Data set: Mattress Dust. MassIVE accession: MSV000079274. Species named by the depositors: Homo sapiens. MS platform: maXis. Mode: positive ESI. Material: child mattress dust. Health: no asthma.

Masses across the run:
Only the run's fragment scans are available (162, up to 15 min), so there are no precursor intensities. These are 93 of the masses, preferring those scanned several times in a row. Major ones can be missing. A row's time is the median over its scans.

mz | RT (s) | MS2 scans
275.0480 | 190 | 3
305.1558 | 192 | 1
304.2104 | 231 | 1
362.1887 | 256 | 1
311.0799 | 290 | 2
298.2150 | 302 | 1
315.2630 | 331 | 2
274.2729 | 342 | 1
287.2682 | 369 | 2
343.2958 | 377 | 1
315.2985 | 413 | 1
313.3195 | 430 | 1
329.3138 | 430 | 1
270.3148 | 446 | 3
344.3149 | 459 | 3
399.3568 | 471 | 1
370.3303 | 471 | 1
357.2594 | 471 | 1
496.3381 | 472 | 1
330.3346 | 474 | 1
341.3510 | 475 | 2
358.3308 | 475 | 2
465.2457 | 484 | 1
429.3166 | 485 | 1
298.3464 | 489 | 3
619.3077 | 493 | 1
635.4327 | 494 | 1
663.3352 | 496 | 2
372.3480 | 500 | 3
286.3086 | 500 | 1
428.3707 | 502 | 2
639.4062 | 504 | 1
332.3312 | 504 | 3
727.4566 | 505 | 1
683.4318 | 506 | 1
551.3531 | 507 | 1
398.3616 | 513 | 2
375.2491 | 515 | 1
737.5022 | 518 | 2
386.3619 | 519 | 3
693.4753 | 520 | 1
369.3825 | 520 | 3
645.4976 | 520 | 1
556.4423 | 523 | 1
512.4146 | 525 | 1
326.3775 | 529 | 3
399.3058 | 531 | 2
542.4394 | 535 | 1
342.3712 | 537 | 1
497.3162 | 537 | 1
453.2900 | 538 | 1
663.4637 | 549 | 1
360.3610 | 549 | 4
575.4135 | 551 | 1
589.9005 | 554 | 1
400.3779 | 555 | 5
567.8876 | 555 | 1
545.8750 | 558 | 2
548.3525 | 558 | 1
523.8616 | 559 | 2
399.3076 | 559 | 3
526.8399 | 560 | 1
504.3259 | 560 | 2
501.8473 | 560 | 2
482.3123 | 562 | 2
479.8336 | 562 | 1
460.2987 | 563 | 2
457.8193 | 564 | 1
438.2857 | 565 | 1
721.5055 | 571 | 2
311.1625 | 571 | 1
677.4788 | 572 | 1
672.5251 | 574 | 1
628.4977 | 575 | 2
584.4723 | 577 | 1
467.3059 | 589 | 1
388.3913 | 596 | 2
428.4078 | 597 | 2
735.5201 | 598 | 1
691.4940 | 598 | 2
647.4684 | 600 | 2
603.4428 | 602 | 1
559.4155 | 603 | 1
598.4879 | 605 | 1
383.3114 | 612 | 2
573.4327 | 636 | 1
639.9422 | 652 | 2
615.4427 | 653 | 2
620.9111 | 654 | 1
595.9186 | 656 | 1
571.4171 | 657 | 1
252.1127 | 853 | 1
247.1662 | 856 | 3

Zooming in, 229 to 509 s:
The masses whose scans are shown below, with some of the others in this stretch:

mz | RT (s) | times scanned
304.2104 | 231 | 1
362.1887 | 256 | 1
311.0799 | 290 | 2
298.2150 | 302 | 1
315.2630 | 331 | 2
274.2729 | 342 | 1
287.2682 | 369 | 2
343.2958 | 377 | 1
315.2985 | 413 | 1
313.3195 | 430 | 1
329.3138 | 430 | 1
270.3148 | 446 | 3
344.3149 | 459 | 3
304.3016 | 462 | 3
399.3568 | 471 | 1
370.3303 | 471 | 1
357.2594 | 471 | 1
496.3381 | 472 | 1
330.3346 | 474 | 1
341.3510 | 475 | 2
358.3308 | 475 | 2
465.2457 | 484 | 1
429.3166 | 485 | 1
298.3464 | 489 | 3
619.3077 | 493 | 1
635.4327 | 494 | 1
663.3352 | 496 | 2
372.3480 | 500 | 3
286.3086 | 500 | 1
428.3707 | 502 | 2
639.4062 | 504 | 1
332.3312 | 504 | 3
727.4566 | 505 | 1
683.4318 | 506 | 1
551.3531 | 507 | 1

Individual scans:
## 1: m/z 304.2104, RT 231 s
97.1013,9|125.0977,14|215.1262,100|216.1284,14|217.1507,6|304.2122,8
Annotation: Ion C15H30NO5+, likely [M]+ of C15H30NO5; structure open. (p = 0.79).
Peak formulas, by exact mass: 97.1013 C7H13+ | 125.0977 C8H13O+ (loss of C7H17NO4) | 215.1262 C11H19O4+ (loss of C4H11NO) | 304.2122 C15H30NO5+ (precursor)
Chance of each structure for C15H30NO5 [M]+: C[N+](C)(CCO)CCOC(=O)CCCCCCCC(=O)O (in silico) 0.18 | something else 0.82

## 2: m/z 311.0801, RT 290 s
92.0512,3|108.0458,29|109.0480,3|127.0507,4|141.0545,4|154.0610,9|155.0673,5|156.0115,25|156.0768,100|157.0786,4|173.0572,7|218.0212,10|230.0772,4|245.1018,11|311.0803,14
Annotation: Likely Sulfadimethoxine, COc1cc(NS(=O)(=O)c2ccc(N)cc2)nc(OC)n1 (C12H14N4O4S, [M+H]+). (p = 0.78).
Peak formulas, by exact mass: 154.0610 C6H8N3O2+ from *Nc1cc(OC)nc(OC)n1 | 156.0115 C6H6NO2S+ from *S(=O)(=O)c1ccc(N)cc1 | 156.0768 C6H10N3O2+ from *Nc1cc(OC)nc(OC)n1 | 173.0572 C6H9N2O4+ (loss of C6H6N2S) | 245.1018 C12H13N4O2+ (loss of H2O2S) | 311.0803 C12H15N4O4S+ (precursor)
Chance of each structure for C12H14N4O4S [M+H]+: Sulfadimethoxine, COc1cc(NS(=O)(=O)c2ccc(N)cc2)nc(OC)n1 0.78 | sulphamoprine, COc1cc(OC)nc(NS(=O)(=O)c2ccc(N)cc2)n1 0.09 | Sulfadoxine, COc1ncnc(NS(=O)(=O)c2ccc(N)cc2)c1OC 0.05 | something else 0.08

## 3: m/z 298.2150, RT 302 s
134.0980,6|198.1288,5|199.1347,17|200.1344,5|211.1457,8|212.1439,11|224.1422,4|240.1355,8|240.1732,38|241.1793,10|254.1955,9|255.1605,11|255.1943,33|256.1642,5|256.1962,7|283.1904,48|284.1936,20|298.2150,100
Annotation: Ion C20H28NO+, likely [M+H]+ of C20H27NO; structure open. (p = 0.85).
Peak formulas, by exact mass: 134.0980 C9H12N+ (loss of C11H16O) | 198.1288 C14H16N+ (loss of C6H12O) | 211.1457 C16H19+ (loss of C4H9NO) | 212.1439 C15H18N+ (loss of C5H10O) | 224.1422 C16H18N+ (loss of C4H10O) | 240.1355 C16H18NO+ (loss of C4H10) | 240.1732 C17H22N+ (loss of C3H6O) | 298.2150 C20H28NO+ (precursor)
Chance of each structure for C20H27NO [M+H]+: CN(C)c1ccc2c(c1)CCC1C2CCC2(C)C(=O)CCC12 0.06 | Cc1cc(C=C2C(=O)C3(C)CCC2C3(C)C)ccc1N(C)C 0.05 | something else 0.89

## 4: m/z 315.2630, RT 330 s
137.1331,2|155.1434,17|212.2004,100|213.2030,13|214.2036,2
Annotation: Tentatively 2-[3-(decanoylamino)propyl-dimethylazaniumyl]acetate, CCCCCCCCCC(=O)NCCC[N+](C)(C)CC(=O)[O-] (C17H34N2O3, [M+H]+). (p = 0.54).
Peak formulas, by exact mass: 155.1434 C10H19O+ (loss of C7H16N2O2) | 212.2004 C13H26NO+ (loss of C4H9NO2)
Chance of each structure for C17H34N2O3 [M+H]+: 2-[3-(decanoylamino)propyl-dimethylazaniumyl]acetate, CCCCCCCCCC(=O)NCCC[N+](C)(C)CC(=O)[O-] 0.54 | something else 0.46

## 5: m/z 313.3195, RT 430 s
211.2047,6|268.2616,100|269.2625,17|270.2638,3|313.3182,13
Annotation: [M+H]+ of C19H40N2O; probably N-[3-(dimethylamino)propyl]tetradecanamide, CCCCCCCCCCCCCC(=O)NCCCN(C)C or a near isomer. (p = 0.81). Likely class: Fatty Acyls.
Peak formulas, by exact mass: 211.2047 C14H27O+ (loss of C5H14N2) | 268.2616 C17H34NO+ (loss of C2H7N) | 313.3182 C19H41N2O+ (precursor)

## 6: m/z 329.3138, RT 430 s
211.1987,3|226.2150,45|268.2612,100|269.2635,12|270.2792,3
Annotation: Ion C19H41N2O2+, likely [M+H]+ of C19H40N2O2; structure open. (p = 0.78).
Peak formulas, by exact mass: 226.2150 C14H28NO+ (loss of C5H13NO) | 268.2612 C17H34NO+ (loss of C2H7NO)
Chance of each structure for C19H40N2O2 [M+H]+: N,N-dimethyl-3-(tetradecanoylamino)propan-1-amine oxide, CCCCCCCCCCCCCC(=O)NCCC[N+](C)(C)[O-] 0.19 | something else 0.81

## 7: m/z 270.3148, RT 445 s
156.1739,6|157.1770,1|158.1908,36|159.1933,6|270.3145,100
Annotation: Likely Dimethyldioctylammonium, CCCCCCCC[N+](C)(C)CCCCCCCC (C18H40N, [M]+). (p = 0.83). Likely class: Organonitrogen compounds.
Peak formulas, by exact mass: 156.1739 C10H22N+ (loss of C8H18) | 158.1908 C10H24N+ (loss of C8H16) | 270.3145 C18H40N+ (precursor)
Chance of each structure for C18H40N [M]+: Dimethyldioctylammonium, CCCCCCCC[N+](C)(C)CCCCCCCC 0.83 | something else 0.17

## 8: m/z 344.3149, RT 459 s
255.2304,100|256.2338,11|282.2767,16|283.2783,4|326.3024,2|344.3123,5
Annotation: Ion formula probably C20H42NO3+. (p = 0.74).
Peak formulas, by exact mass: 255.2304 C16H31O2+ (loss of C4H11NO) | 282.2767 C18H36NO+ (loss of C2H6O2) | 344.3123 C20H42NO3+ (precursor)

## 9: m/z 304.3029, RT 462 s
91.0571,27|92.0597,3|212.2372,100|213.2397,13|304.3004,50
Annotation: [M]+ of C21H38N; probably Benzododecinium, CCCCCCCCCCCC[N+](C)(C)Cc1ccccc1 or a near isomer. A better scan would help confirm this. (p = 0.88).
Peak formulas, by exact mass: 212.2372 C14H30N+ (loss of C7H8) | 304.3004 C21H38N+ (precursor)

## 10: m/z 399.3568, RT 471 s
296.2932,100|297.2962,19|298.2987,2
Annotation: [M+H]+ of C23H46N2O3; probably pendecamaine, CCCCCCCCCCCCCCCC(=O)NCCC[N+](C)(C)CC(=O)[O-] or a near isomer. (p = 0.80).
Peak formulas, by exact mass: 296.2932 C19H38NO+ (loss of C4H9NO2)

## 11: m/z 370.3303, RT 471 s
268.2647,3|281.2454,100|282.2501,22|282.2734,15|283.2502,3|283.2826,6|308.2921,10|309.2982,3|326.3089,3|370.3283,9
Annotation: Ion C22H44NO3+, likely [M]+ of C22H44NO3; structure open. (p = 0.81).
Peak formulas, by exact mass: 281.2454 C18H33O2+ (loss of C4H11NO) | 308.2921 C20H38NO+ (loss of C2H6O2) | 370.3283 C22H44NO3+ (precursor)
Chance of each structure for C22H44NO3 [M]+: CCCCCCC=CCCCCCCCC(=O)OCC[N+](C)(C)CCO (in silico) 0.19 | something else 0.81

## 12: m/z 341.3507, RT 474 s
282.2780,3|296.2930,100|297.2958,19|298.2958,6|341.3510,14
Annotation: [M+H]+ of C21H44N2O; probably N-[3-(dimethylamino)propyl]hexadecanamide, CCCCCCCCCCCCCCCC(=O)NCCCN(C)C or a near isomer. (p = 0.74). Likely class: Fatty Acyls.
Peak formulas, by exact mass: 296.2930 C19H38NO+ (loss of C2H7N) | 341.3510 C21H45N2O+ (precursor)

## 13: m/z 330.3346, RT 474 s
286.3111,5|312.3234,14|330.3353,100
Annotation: The ion is C20H44NO2+. A better scan would help confirm this. (p = 0.96).
Peak formulas, by exact mass: 286.3111 C18H40NO+ (loss of C2H4O) | 312.3234 C20H42NO+ (loss of H2O) | 330.3353 C20H44NO2+ (precursor)

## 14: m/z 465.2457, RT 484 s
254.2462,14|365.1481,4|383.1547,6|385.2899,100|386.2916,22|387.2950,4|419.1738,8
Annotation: Tentatively CCCCCCCCCCCCOCCOCCOCCOCCOS(=O)(=O)O or a related isomer (C20H42O8S, [M+Na]+). (p = 0.65).
Peak formulas, by exact mass: 385.2899 C20H42NaO5+ (loss of SO3)

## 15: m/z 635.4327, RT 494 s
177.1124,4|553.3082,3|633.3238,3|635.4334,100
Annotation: The ion is C31H64NaO11+. Another ion of the same compound would help confirm this.

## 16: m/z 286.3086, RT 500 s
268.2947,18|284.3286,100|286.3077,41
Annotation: The ion is C18H40NO+. A better scan would help confirm this. Some main peaks are unassigned, so the spectrum may be mixed.

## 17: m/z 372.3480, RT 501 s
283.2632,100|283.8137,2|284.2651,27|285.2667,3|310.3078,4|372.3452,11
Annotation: Tentatively 2-hexadecanoyloxyethyl-(2-hydroxyethyl)-dimethylazanium, CCCCCCCCCCCCCCCC(=O)OCC[N+](C)(C)CCO or a related isomer (C22H46NO3, [M]+). (p = 0.63).
Peak formulas, by exact mass: 283.2632 C18H35O2+ (loss of C4H11NO) | 372.3452 C22H46NO3+ (precursor)

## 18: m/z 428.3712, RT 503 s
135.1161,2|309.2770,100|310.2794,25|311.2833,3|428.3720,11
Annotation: Tentatively CCCCCCCCC=CCCCCCCCC(=O)OCC[N+](C)(CCO)CCO or a related isomer (C25H50NO4, [M]+). (p = 0.59).
Peak formulas, by exact mass: 309.2770 C20H37O2+ (loss of C5H13NO2) | 428.3720 C25H50NO4+ (precursor)

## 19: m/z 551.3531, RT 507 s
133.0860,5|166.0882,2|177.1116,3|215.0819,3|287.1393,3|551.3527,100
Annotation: Ion formula probably C31H51O8+. A better scan would help confirm this.

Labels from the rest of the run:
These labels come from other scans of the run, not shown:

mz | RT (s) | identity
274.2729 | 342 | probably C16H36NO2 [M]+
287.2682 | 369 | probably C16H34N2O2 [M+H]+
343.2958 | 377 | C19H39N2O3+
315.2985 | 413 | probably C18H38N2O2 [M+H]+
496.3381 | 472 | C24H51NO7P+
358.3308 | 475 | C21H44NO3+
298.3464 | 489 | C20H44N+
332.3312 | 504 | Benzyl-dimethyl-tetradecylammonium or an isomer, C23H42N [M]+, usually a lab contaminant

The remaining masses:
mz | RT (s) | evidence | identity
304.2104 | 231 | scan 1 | probably C15H30NO5 [M]+
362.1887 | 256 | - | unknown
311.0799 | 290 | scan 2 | likely Sulfadimethoxine, C12H14N4O4S [M+H]+, often an added standard
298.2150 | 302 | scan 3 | probably C20H27NO [M+H]+
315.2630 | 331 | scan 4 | tentatively 2-[3-(decanoylamino)propyl-dimethylazaniumyl]acetate, C17H34N2O3 [M+H]+, usually a lab contaminant
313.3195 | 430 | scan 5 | likely N-[3-(dimethylamino)propyl]tetradecanamide or an isomer, C19H40N2O [M+H]+, usually a lab contaminant
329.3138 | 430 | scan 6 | probably C19H40N2O2 [M+H]+
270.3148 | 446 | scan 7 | likely Dimethyldioctylammonium, C18H40N [M]+, usually a lab contaminant
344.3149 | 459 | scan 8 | tentatively C20H42NO3+
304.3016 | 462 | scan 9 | likely Benzododecinium or an isomer, C21H38N [M]+, usually a lab contaminant
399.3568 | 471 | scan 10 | likely pendecamaine or an isomer, C23H46N2O3 [M+H]+, usually a lab contaminant
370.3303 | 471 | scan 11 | probably C22H44NO3 [M]+
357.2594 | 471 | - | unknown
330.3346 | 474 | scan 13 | probably C20H44NO2+
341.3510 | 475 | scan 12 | likely N-[3-(dimethylamino)propyl]hexadecanamide or an isomer, C21H44N2O [M+H]+, usually a lab contaminant
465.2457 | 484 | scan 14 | tentatively CCCCCCCCCCCCOCCOCCOCCOCCOS(=O)(=O)O or an isomer, C20H42O8S [M+Na]+, usually a lab contaminant
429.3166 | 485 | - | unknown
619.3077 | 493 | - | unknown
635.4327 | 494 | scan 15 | probably C31H64NaO11+
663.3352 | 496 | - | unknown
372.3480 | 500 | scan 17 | tentatively 2-hexadecanoyloxyethyl-(2-hydroxyethyl)-dimethylazanium or an isomer, C22H46NO3 [M]+
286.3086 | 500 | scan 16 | probably C18H40NO+ (the spectrum may be mixed)
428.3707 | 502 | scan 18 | tentatively CCCCCCCCC=CCCCCCCCC(=O)OCC[N+](C)(CCO)CCO or an isomer, C25H50NO4 [M]+, usually a lab contaminant
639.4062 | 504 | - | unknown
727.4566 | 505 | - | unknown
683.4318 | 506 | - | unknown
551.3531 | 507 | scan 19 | tentatively C31H51O8+